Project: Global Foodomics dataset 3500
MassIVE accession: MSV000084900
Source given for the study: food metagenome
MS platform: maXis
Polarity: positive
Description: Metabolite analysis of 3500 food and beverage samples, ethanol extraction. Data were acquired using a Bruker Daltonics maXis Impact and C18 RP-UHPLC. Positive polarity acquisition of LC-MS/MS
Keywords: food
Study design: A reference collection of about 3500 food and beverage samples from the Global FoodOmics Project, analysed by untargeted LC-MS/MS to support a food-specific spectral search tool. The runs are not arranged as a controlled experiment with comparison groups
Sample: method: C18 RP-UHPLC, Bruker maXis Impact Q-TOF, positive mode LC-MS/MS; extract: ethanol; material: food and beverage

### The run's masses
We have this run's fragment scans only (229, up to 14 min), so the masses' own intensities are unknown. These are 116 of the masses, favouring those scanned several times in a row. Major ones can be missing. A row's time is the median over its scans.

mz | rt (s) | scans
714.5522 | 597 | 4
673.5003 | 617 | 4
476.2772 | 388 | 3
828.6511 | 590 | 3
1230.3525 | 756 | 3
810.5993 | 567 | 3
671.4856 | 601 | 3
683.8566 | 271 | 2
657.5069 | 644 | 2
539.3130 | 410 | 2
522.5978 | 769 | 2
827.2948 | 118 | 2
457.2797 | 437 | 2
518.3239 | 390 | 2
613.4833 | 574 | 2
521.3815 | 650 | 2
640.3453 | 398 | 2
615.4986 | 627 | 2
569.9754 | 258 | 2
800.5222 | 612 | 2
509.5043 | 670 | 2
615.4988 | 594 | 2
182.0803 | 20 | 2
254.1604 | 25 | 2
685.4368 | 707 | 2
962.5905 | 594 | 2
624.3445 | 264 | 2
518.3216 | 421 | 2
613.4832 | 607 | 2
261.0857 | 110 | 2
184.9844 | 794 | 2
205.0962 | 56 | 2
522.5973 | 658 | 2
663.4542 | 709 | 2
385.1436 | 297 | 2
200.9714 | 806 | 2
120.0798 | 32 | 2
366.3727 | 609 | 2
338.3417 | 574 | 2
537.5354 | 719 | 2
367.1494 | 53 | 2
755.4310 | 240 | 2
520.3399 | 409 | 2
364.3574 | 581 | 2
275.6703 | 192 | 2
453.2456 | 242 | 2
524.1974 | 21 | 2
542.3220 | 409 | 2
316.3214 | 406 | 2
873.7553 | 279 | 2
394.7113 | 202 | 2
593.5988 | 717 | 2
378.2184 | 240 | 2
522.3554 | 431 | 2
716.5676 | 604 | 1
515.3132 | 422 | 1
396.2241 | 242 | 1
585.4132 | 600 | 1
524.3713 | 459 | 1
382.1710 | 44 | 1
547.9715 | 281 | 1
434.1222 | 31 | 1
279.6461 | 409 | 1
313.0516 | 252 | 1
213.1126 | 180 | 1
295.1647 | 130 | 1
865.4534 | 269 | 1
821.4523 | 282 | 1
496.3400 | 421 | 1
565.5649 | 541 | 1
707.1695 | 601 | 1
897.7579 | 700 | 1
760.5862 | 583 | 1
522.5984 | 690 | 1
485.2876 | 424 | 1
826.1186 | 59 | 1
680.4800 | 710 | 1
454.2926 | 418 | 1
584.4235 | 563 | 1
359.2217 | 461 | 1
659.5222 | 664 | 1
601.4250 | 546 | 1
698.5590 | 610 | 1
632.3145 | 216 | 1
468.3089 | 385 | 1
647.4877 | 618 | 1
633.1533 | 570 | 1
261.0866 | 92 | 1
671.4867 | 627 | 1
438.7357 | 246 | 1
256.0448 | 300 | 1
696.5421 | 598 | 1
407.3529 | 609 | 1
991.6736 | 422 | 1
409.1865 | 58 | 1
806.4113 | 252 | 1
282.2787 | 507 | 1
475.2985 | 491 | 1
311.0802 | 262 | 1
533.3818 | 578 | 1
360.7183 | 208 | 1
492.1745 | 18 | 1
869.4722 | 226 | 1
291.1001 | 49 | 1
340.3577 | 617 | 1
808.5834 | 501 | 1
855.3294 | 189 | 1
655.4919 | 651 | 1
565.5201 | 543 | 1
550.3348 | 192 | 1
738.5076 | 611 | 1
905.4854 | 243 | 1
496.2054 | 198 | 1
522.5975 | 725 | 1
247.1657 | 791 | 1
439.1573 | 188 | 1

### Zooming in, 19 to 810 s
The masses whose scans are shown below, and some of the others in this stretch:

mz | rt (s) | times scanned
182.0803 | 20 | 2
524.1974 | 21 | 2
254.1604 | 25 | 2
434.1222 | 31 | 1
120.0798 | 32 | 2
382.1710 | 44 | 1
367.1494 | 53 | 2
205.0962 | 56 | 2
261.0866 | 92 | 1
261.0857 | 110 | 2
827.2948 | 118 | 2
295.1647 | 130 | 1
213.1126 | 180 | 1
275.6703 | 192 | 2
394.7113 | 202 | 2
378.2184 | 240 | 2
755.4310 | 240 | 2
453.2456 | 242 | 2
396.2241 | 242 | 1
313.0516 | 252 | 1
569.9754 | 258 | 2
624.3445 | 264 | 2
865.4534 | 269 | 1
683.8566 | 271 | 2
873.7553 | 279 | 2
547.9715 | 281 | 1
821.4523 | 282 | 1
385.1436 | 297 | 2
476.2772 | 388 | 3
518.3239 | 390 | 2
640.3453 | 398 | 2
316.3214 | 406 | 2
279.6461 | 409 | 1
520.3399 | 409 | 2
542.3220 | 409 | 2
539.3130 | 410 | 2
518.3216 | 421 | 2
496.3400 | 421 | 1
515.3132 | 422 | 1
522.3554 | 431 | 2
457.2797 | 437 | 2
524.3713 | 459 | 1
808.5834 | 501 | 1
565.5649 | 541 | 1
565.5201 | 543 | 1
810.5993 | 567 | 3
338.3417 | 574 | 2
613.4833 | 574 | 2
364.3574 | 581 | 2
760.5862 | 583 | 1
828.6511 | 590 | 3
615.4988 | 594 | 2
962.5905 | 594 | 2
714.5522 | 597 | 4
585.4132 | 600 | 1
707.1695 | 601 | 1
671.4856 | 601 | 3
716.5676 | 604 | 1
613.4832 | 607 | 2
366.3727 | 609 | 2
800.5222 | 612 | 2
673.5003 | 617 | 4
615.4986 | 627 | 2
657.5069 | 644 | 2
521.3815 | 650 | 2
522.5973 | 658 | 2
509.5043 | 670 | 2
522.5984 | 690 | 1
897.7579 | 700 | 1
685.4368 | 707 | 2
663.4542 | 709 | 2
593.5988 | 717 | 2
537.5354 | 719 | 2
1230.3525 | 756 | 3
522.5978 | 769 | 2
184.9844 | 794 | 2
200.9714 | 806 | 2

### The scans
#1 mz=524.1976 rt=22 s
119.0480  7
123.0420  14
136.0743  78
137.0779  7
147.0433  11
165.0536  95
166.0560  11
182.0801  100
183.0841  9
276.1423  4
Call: Best ion formula, uncertain: C21H34NO14+. This ion alone may not settle the call. (p = 0.53).
Peak formulas, by exact mass: m/z 276.1423 C12H22NO6+; m/z 182.0801 C9H12NO3+; m/z 165.0536 C9H9O3+; m/z 147.0433 C9H7O2+; m/z 136.0743 C8H10NO+; m/z 119.0480 C8H7O+

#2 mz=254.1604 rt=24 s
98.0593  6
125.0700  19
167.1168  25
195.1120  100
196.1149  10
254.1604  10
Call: [M+H]+ of C11H19N5O2; a weak lead is Verpacamide A, NC(N)=NCCCC1NC(=O)C2CCCN2C1=O or something close to it. (p = 0.68). Likely class: Carboxylic acids and derivatives.
Peak formulas, by exact mass: m/z 254.1604 precursor; m/z 195.1120 C10H15N2O2+ (loss of CH5N3); m/z 167.1168 C9H15N2O+ (loss of C2H5N3O); m/z 125.0700 C6H9N2O+; m/z 98.0593 C5H8NO+

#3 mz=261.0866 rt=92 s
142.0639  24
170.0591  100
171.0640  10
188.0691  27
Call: Tentatively O=C(O)C1Cc2c([nH]c3ccccc23)C(C(=O)O)N1 (C13H12N2O4, [M+H]+). (p = 0.59).
Possible structures for C13H12N2O4 [M+H]+ (probability): O=C(O)C1Cc2c([nH]c3ccccc23)C(C(=O)O)N1, p=59%; none of these, p=41%
Peak formulas, by exact mass: m/z 188.0691 C11H10NO2+ (loss of C2H3NO2); m/z 170.0591 C11H8NO+ (loss of C2H5NO3); m/z 142.0639 C10H8N+

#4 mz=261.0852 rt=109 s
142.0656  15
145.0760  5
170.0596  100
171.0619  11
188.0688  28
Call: Tentatively O=C(O)C1Cc2c([nH]c3ccccc23)C(C(=O)O)N1 (C13H12N2O4, [M+H]+). (p = 0.59).
Possible structures for C13H12N2O4 [M+H]+ (probability): O=C(O)C1Cc2c([nH]c3ccccc23)C(C(=O)O)N1, p=59%; none of these, p=41%
Peak formulas, by exact mass: m/z 188.0688 C11H10NO2+ (loss of C2H3NO2); m/z 170.0596 C11H8NO+ (loss of C2H5NO3); m/z 145.0760 C9H9N2+

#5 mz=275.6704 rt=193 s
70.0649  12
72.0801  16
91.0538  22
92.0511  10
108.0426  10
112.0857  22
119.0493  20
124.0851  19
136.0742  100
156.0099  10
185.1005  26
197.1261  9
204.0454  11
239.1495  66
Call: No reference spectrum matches. Formula: undetermined. Small ions: 72.0801 C4H10N+, 70.0649 C4H8N+.

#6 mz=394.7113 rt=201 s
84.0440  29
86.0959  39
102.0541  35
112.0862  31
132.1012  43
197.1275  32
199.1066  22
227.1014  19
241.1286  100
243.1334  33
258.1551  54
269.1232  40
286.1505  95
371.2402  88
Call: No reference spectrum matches. Formula: undetermined. Small ions: 102.0541 C4H8NO2+, 86.0959 C5H12N+, 84.0440 C4H6NO+. Often a marker: 86.0959 (leucine or isoleucine immonium), 84.0440 (glutamate or glutamine fragment); isomers are possible.

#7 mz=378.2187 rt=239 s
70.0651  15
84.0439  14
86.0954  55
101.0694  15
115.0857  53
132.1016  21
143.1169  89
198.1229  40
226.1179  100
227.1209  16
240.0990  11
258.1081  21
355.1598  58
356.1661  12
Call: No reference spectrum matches. Formula: undetermined. Small ions: 115.0857 C5H11N2O+, 101.0694 C4H9N2O+, 86.0954 C5H12N+, 84.0439 C4H6NO+, 70.0651 C4H8N+. Often a marker: 86.0954 (leucine or isoleucine immonium), 70.0651 (proline immonium); isomers are possible.

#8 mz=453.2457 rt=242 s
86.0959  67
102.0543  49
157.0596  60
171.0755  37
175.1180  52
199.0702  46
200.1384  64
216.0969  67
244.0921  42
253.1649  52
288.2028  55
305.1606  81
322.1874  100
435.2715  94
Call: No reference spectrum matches. Formula: undetermined. Small ions: 102.0543 C4H8NO2+, 86.0959 C5H12N+. Often a marker: 86.0959 (leucine or isoleucine immonium); isomers are possible.

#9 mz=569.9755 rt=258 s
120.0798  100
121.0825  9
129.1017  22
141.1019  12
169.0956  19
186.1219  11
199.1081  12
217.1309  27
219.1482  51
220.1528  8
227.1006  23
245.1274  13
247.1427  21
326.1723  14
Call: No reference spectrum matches. Formula: undetermined. Small ions: 141.1019 C7H13N2O+, 120.0798 C8H10N+. Often a marker: 120.0798 (phenylalanine immonium); isomers are possible.

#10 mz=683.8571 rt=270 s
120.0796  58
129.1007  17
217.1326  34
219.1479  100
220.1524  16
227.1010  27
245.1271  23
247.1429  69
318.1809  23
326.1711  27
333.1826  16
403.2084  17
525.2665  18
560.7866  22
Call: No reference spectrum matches. Formula: undetermined. Small ions: 120.0796 C8H10N+. Often a marker: 120.0796 (phenylalanine immonium); isomers are possible.

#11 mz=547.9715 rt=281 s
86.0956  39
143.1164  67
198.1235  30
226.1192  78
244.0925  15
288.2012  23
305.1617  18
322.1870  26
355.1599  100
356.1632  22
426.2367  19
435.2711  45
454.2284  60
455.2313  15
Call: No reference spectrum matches. Formula: undetermined. Small ions: 86.0956 C5H12N+. Often a marker: 86.0956 (leucine or isoleucine immonium); isomers are possible.

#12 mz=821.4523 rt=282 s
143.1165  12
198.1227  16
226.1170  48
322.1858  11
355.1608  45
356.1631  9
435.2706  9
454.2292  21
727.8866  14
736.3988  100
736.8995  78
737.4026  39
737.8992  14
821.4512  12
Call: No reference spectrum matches. Formula: undetermined.

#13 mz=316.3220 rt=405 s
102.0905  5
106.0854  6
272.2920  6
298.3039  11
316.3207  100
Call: Ion formula C19H42NO2+; adduct and structure open. (p = 0.95).
Peak formulas, by exact mass: m/z 316.3207 precursor; m/z 272.2920 C17H38NO+ (loss of C2H4O); m/z 106.0854 C4H12NO2+; m/z 102.0905 C5H12NO+

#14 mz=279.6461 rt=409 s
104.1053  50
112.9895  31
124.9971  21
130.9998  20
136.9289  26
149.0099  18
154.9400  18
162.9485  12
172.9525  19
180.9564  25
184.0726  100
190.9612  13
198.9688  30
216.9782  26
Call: Reads as inorganic or metal-containing ion. A better scan would help confirm this. (p = 0.76)

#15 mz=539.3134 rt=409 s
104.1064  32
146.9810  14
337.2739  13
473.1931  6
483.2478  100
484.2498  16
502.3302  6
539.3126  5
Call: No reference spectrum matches. Formula: undetermined. Mass differences fit C4H8 to 483.2478. Small ions: 104.1064 C5H14NO+. Often a marker: 104.1064 (choline); isomers are possible.

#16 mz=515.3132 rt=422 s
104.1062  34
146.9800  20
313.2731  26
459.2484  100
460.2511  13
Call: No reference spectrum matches. Formula: undetermined. Mass differences fit C4H8 to 459.2484. Small ions: 104.1062 C5H14NO+. Often a marker: 104.1062 (choline); isomers are possible.

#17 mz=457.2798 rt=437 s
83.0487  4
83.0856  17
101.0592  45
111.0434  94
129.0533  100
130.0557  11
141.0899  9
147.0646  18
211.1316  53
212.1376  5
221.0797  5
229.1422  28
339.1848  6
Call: Best ion formula, uncertain: C24H41O8+. (p = 0.82).
Peak formulas, by exact mass: m/z 229.1422 C12H21O4+; m/z 221.0797 C12H13O4+; m/z 211.1316 C12H19O3+; m/z 147.0646 C6H11O4+; m/z 141.0899 C8H13O2+; m/z 129.0533 C6H9O3+; m/z 111.0434 C6H7O2+; m/z 101.0592 C5H9O2+; m/z 83.0856 C6H11+; m/z 83.0487 C5H7O+

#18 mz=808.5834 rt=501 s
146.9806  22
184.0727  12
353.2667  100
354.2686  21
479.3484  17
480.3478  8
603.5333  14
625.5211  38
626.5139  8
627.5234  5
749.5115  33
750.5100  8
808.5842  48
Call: Probably PC 38:5, C46H82NO8P, as [M+H]+. (p = 0.77).
Peak formulas, by exact mass: m/z 808.5842 precursor; m/z 749.5115 C43H74O8P+ (loss of C3H9N); m/z 603.5333 C39H71O4+; m/z 479.3484 C25H52O6P+; m/z 353.2667 C21H37O4+; m/z 184.0727 C5H15NO4P+

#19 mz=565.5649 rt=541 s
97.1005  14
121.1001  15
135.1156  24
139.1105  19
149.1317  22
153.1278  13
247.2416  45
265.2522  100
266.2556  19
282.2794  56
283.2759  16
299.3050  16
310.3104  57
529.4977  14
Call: Best ion formula, uncertain: C36H73N2O2+. A better scan would help confirm this. (p = 0.88).
Possible structures for C36H72N2O2 [M+H]+ (probability): N-[2-(hexadecanoylamino)ethyl]octadecanamide, CCCCCCCCCCCCCCCCCC(=O)NCCNC(=O)CCCCCCCCCCCCCCC, p=24%; N-[4-(hexadecanoylamino)butyl]hexadecanamide, CCCCCCCCCCCCCCCC(=O)NCCCCNC(=O)CCCCCCCCCCCCCCC, p=11%; none of these, p=65%
Peak formulas, by exact mass: m/z 310.3104 C20H40NO+; m/z 299.3050 C18H39N2O+; m/z 282.2794 C18H36NO+; m/z 265.2522 C18H33O+; m/z 247.2416 C18H31+; m/z 149.1317 C11H17+; m/z 139.1105 C9H15O+; m/z 135.1156 C10H15+; m/z 121.1001 C9H13+; m/z 97.1005 C7H13+

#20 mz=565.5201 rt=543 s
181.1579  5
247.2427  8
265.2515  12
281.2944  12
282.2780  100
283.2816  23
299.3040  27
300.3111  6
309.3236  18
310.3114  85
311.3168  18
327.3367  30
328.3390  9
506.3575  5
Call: Ion formula C36H69O4+; adduct and structure open. A better scan would help confirm this. Some main peaks are unassigned, so the spectrum may be mixed.

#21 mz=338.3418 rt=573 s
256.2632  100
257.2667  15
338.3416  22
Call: [M+H]+ of C22H43NO; probably N-cyclohexylhexadecanamide, CCCCCCCCCCCCCCCC(=O)NC1CCCCC1 or a near isomer. (p = 0.75). Likely class: Fatty Acyls.
Peak formulas, by exact mass: m/z 338.3416 precursor; m/z 256.2632 C16H34NO+ (loss of C6H10)

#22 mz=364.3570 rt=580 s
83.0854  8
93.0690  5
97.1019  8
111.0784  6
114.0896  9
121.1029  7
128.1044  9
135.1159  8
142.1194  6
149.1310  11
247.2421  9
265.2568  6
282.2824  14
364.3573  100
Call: Ion formula C24H46NO+; adduct and structure open. A better scan would help confirm this.

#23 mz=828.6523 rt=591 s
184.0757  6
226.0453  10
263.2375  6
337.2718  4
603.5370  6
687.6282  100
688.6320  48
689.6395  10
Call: Ion formula C47H91NO8P+; adduct and structure open. (p = 0.94). Likely class: Glycerophospholipids. A better scan would help confirm this.
Peak formulas, by exact mass: m/z 689.6395 C45H85O4+; m/z 687.6282 C45H83O4+; m/z 337.2718 C21H37O3+; m/z 226.0453 C6H13NO6P+; m/z 184.0757 C12H10NO+

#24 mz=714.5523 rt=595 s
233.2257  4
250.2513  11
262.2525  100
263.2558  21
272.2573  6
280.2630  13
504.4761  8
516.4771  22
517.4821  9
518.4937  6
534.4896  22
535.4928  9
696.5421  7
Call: A weak lead: HexCer 34:2;O3, C40H75NO9, [M+H]+. (p = 0.53).
Peak formulas, by exact mass: m/z 696.5421 C40H74NO8+ (loss of H2O); m/z 518.4937 C34H64NO2+; m/z 516.4771 C34H62NO2+; m/z 504.4761 C33H62NO2+; m/z 280.2630 C18H34NO+; m/z 272.2573 C16H34NO2+; m/z 262.2525 C18H32N+; m/z 250.2513 C17H32N+; m/z 233.2257 C17H29+

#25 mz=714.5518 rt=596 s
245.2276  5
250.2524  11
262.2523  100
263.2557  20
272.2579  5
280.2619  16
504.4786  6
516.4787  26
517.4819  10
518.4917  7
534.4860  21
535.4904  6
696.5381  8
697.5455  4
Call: A weak lead: HexCer 34:2;O3, C40H75NO9, [M+H]+. (p = 0.53).
Peak formulas, by exact mass: m/z 696.5381 C40H74NO8+ (loss of H2O); m/z 534.4860 C34H64NO3+; m/z 518.4917 C34H64NO2+; m/z 280.2619 C18H34NO+; m/z 272.2579 C16H34NO2+; m/z 262.2523 C18H32N+; m/z 250.2524 C17H32N+

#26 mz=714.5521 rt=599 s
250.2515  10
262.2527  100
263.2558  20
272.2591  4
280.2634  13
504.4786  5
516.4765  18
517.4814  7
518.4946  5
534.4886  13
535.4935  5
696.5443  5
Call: A weak lead: HexCer 34:2;O3, C40H75NO9, [M+H]+. (p = 0.53).
Peak formulas, by exact mass: m/z 534.4886 C34H64NO3+; m/z 516.4765 C34H62NO2+; m/z 280.2634 C18H34NO+; m/z 262.2527 C18H32N+; m/z 250.2515 C17H32N+

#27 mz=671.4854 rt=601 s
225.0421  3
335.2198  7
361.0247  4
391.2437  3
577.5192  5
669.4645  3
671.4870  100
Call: Best ion formula, uncertain: C39H68NaO7+. A better scan would help confirm this.

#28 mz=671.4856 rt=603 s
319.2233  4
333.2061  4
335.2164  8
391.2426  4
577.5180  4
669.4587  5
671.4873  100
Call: Best ion formula, uncertain: C39H68NaO7+.
Peak formulas, by exact mass: m/z 671.4873 precursor; m/z 335.2164 C18H32NaO4+; m/z 333.2061 C20H29O4+

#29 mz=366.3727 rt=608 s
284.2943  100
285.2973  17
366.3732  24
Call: [M+H]+ of C24H47NO; probably N-cyclohexyloctadecanamide, CCCCCCCCCCCCCCCCCC(=O)NC1CCCCC1 or a near isomer. (p = 0.78). Likely class: Fatty Acyls.
Peak formulas, by exact mass: m/z 366.3732 precursor; m/z 284.2943 C18H38NO+ (loss of C6H10)

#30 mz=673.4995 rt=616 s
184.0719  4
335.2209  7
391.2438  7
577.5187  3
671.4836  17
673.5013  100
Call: Best ion formula, uncertain: C39H70NaO7+. A better scan would help confirm this. (p = 0.72).
Peak formulas, by exact mass: m/z 673.5013 precursor; m/z 577.5187 C37H69O4+ (loss of C2HNaO3); m/z 335.2209 C20H31O4+

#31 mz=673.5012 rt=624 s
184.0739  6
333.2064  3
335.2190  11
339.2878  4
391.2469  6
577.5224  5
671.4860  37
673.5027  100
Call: Best ion formula, uncertain: C39H70NaO7+. A better scan would help confirm this.

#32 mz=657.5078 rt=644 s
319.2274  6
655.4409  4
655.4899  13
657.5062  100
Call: Best ion formula, uncertain: C39H70NaO6+. A better scan would help confirm this.

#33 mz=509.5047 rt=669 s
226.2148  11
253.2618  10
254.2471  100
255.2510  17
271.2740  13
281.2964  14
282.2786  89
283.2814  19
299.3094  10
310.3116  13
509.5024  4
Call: [M+H]+ of C32H64N2O2; a weak lead is N-[2-(tetradecanoylamino)ethyl]hexadecanamide, CCCCCCCCCCCCCCCC(=O)NCCNC(=O)CCCCCCCCCCCCC or something close to it. (p = 0.50). Likely class: Fatty Acyls.
Peak formulas, by exact mass: m/z 509.5024 precursor; m/z 282.2786 C18H36NO+; m/z 271.2740 C16H35N2O+; m/z 254.2471 C16H32NO+; m/z 253.2618 C16H33N2+; m/z 226.2148 C14H28NO+

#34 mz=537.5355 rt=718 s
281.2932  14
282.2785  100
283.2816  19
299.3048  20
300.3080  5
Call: [M+H]+ of C34H68N2O2; a weak lead is N-[2-(hexadecanoylamino)ethyl]hexadecanamide, CCCCCCCCCCCCCCCC(=O)NCCNC(=O)CCCCCCCCCCCCCCC or something close to it. (p = 0.68). Likely class: Fatty Acyls.
Peak formulas, by exact mass: m/z 299.3048 C18H39N2O+; m/z 282.2785 C18H36NO+; m/z 281.2932 C18H37N2+

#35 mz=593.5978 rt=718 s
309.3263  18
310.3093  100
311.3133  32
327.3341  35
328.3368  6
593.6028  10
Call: [M+H]+ of C38H76N2O2; probably CCCCCCCCCCCCCCCCCC(=O)NCCNC(=O)CCCCCCCCCCCCCCCCC or a near isomer. (p = 0.75). Likely class: Fatty Acyls.
Peak formulas, by exact mass: m/z 327.3341 C20H43N2O+; m/z 310.3093 C20H40NO+; m/z 309.3263 C20H41N2+

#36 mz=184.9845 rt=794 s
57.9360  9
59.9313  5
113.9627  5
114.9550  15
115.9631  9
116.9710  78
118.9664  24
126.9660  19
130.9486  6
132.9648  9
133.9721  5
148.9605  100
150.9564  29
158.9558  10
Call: Reads as inorganic or metal-containing ion. (p = 0.80)

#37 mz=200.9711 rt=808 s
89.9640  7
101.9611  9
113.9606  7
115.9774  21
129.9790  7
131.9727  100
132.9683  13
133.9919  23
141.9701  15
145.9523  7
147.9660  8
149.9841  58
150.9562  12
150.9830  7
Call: Reads as inorganic or metal-containing ion. (p = 0.80)

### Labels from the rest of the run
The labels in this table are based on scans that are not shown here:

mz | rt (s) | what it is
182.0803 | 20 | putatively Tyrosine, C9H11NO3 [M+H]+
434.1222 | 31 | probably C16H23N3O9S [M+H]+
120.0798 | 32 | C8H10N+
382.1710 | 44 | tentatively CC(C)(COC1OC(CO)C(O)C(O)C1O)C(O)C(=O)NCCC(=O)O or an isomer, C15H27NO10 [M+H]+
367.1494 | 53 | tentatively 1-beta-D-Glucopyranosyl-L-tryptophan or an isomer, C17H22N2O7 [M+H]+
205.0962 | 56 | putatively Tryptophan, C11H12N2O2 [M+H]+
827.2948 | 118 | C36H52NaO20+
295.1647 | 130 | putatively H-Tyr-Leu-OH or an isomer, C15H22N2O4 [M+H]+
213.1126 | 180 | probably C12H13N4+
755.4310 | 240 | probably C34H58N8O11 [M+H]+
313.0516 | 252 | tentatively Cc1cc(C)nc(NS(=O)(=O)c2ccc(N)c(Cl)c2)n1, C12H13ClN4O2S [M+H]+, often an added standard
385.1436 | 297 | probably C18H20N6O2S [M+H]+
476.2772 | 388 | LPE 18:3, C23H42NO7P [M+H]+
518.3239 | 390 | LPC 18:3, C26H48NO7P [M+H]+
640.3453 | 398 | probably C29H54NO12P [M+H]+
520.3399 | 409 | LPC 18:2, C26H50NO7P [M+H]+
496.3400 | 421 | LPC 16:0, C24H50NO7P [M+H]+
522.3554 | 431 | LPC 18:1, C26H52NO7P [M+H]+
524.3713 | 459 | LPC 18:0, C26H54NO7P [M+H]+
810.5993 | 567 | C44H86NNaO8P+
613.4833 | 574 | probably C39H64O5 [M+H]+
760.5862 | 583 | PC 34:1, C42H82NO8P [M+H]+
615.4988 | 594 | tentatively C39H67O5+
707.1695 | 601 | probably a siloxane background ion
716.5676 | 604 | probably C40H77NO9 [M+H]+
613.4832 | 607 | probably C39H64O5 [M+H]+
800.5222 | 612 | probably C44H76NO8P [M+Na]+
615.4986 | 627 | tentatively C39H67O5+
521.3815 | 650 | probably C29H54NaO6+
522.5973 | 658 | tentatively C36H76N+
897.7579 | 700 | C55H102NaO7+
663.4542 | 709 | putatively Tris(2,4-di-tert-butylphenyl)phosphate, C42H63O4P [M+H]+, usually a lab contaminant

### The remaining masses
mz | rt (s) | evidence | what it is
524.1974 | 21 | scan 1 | tentatively C21H34NO14+
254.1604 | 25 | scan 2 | tentatively Verpacamide A or an isomer, C11H19N5O2 [M+H]+
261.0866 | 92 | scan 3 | tentatively O=C(O)C1Cc2c([nH]c3ccccc23)C(C(=O)O)N1, C13H12N2O4 [M+H]+
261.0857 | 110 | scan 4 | tentatively O=C(O)C1Cc2c([nH]c3ccccc23)C(C(=O)O)N1, C13H12N2O4 [M+H]+
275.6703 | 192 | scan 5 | not assigned
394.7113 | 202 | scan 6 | not assigned
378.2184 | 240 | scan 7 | not assigned
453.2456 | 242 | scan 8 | not assigned
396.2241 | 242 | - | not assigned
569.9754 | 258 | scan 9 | not assigned
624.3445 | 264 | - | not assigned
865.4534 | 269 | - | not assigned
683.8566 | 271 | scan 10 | not assigned
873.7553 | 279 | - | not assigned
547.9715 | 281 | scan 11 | not assigned
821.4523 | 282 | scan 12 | not assigned
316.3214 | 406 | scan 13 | C19H42NO2+
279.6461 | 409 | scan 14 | probably an inorganic or metal-containing ion
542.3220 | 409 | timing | probably [M+Na]+ of the molecule that gives 520.3399 (LPC 18:2)
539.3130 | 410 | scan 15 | not assigned
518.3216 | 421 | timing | probably [M+Na]+ of the molecule that gives 496.3400 (LPC 16:0)
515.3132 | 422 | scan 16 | not assigned
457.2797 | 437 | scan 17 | tentatively C24H41O8+
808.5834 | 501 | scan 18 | likely PC 38:5, C46H82NO8P [M+H]+
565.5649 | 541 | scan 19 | tentatively C36H73N2O2+
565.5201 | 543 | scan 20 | probably C36H69O4+ (the spectrum may be mixed)
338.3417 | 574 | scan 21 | likely N-cyclohexylhexadecanamide or an isomer, C22H43NO [M+H]+, usually a lab contaminant
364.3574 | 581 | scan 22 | probably C24H46NO+
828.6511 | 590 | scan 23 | probably C47H91NO8P+
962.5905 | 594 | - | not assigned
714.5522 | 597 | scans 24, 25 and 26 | tentatively HexCer 34:2;O3, C40H75NO9 [M+H]+
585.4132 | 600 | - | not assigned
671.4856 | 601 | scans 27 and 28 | tentatively C39H68NaO7+
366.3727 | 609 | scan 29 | likely N-cyclohexyloctadecanamide or an isomer, C24H47NO [M+H]+, usually a lab contaminant
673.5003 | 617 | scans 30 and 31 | tentatively C39H70NaO7+
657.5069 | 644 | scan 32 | tentatively C39H70NaO6+
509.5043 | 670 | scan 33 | tentatively N-[2-(tetradecanoylamino)ethyl]hexadecanamide or an isomer, C32H64N2O2 [M+H]+, usually a lab contaminant
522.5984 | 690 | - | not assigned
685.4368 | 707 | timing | probably [M+Na]+ of the molecule that gives 663.4542 (putatively Tris(2,4-di-tert-butylphenyl)phosphate), usually a lab contaminant
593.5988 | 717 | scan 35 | likely CCCCCCCCCCCCCCCCCC(=O)NCCNC(=O)CCCCCCCCCCCCCCCCC or an isomer, C38H76N2O2 [M+H]+, usually a lab contaminant
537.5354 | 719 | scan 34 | tentatively N-[2-(hexadecanoylamino)ethyl]hexadecanamide or an isomer, C34H68N2O2 [M+H]+, usually a lab contaminant
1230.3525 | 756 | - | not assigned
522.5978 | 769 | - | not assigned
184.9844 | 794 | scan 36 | probably an inorganic or metal-containing ion
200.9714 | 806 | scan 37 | probably an inorganic or metal-containing ion

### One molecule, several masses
- At 409 s, 2 masses probably come from one molecule, LPC 18:2 (C26H50NO7P): 520.3399 [M+H]+ and 542.3220 [M+Na]+.
- At 421 s, 2 masses probably come from one molecule, LPC 16:0 (C24H50NO7P): 496.3400 [M+H]+ and 518.3216 [M+Na]+.
- At 709 s, 2 masses probably come from one molecule, putatively Tris(2,4-di-tert-butylphenyl)phosphate (C42H63O4P), usually a lab contaminant: 663.4542 [M+H]+ and 685.4368 [M+Na]+.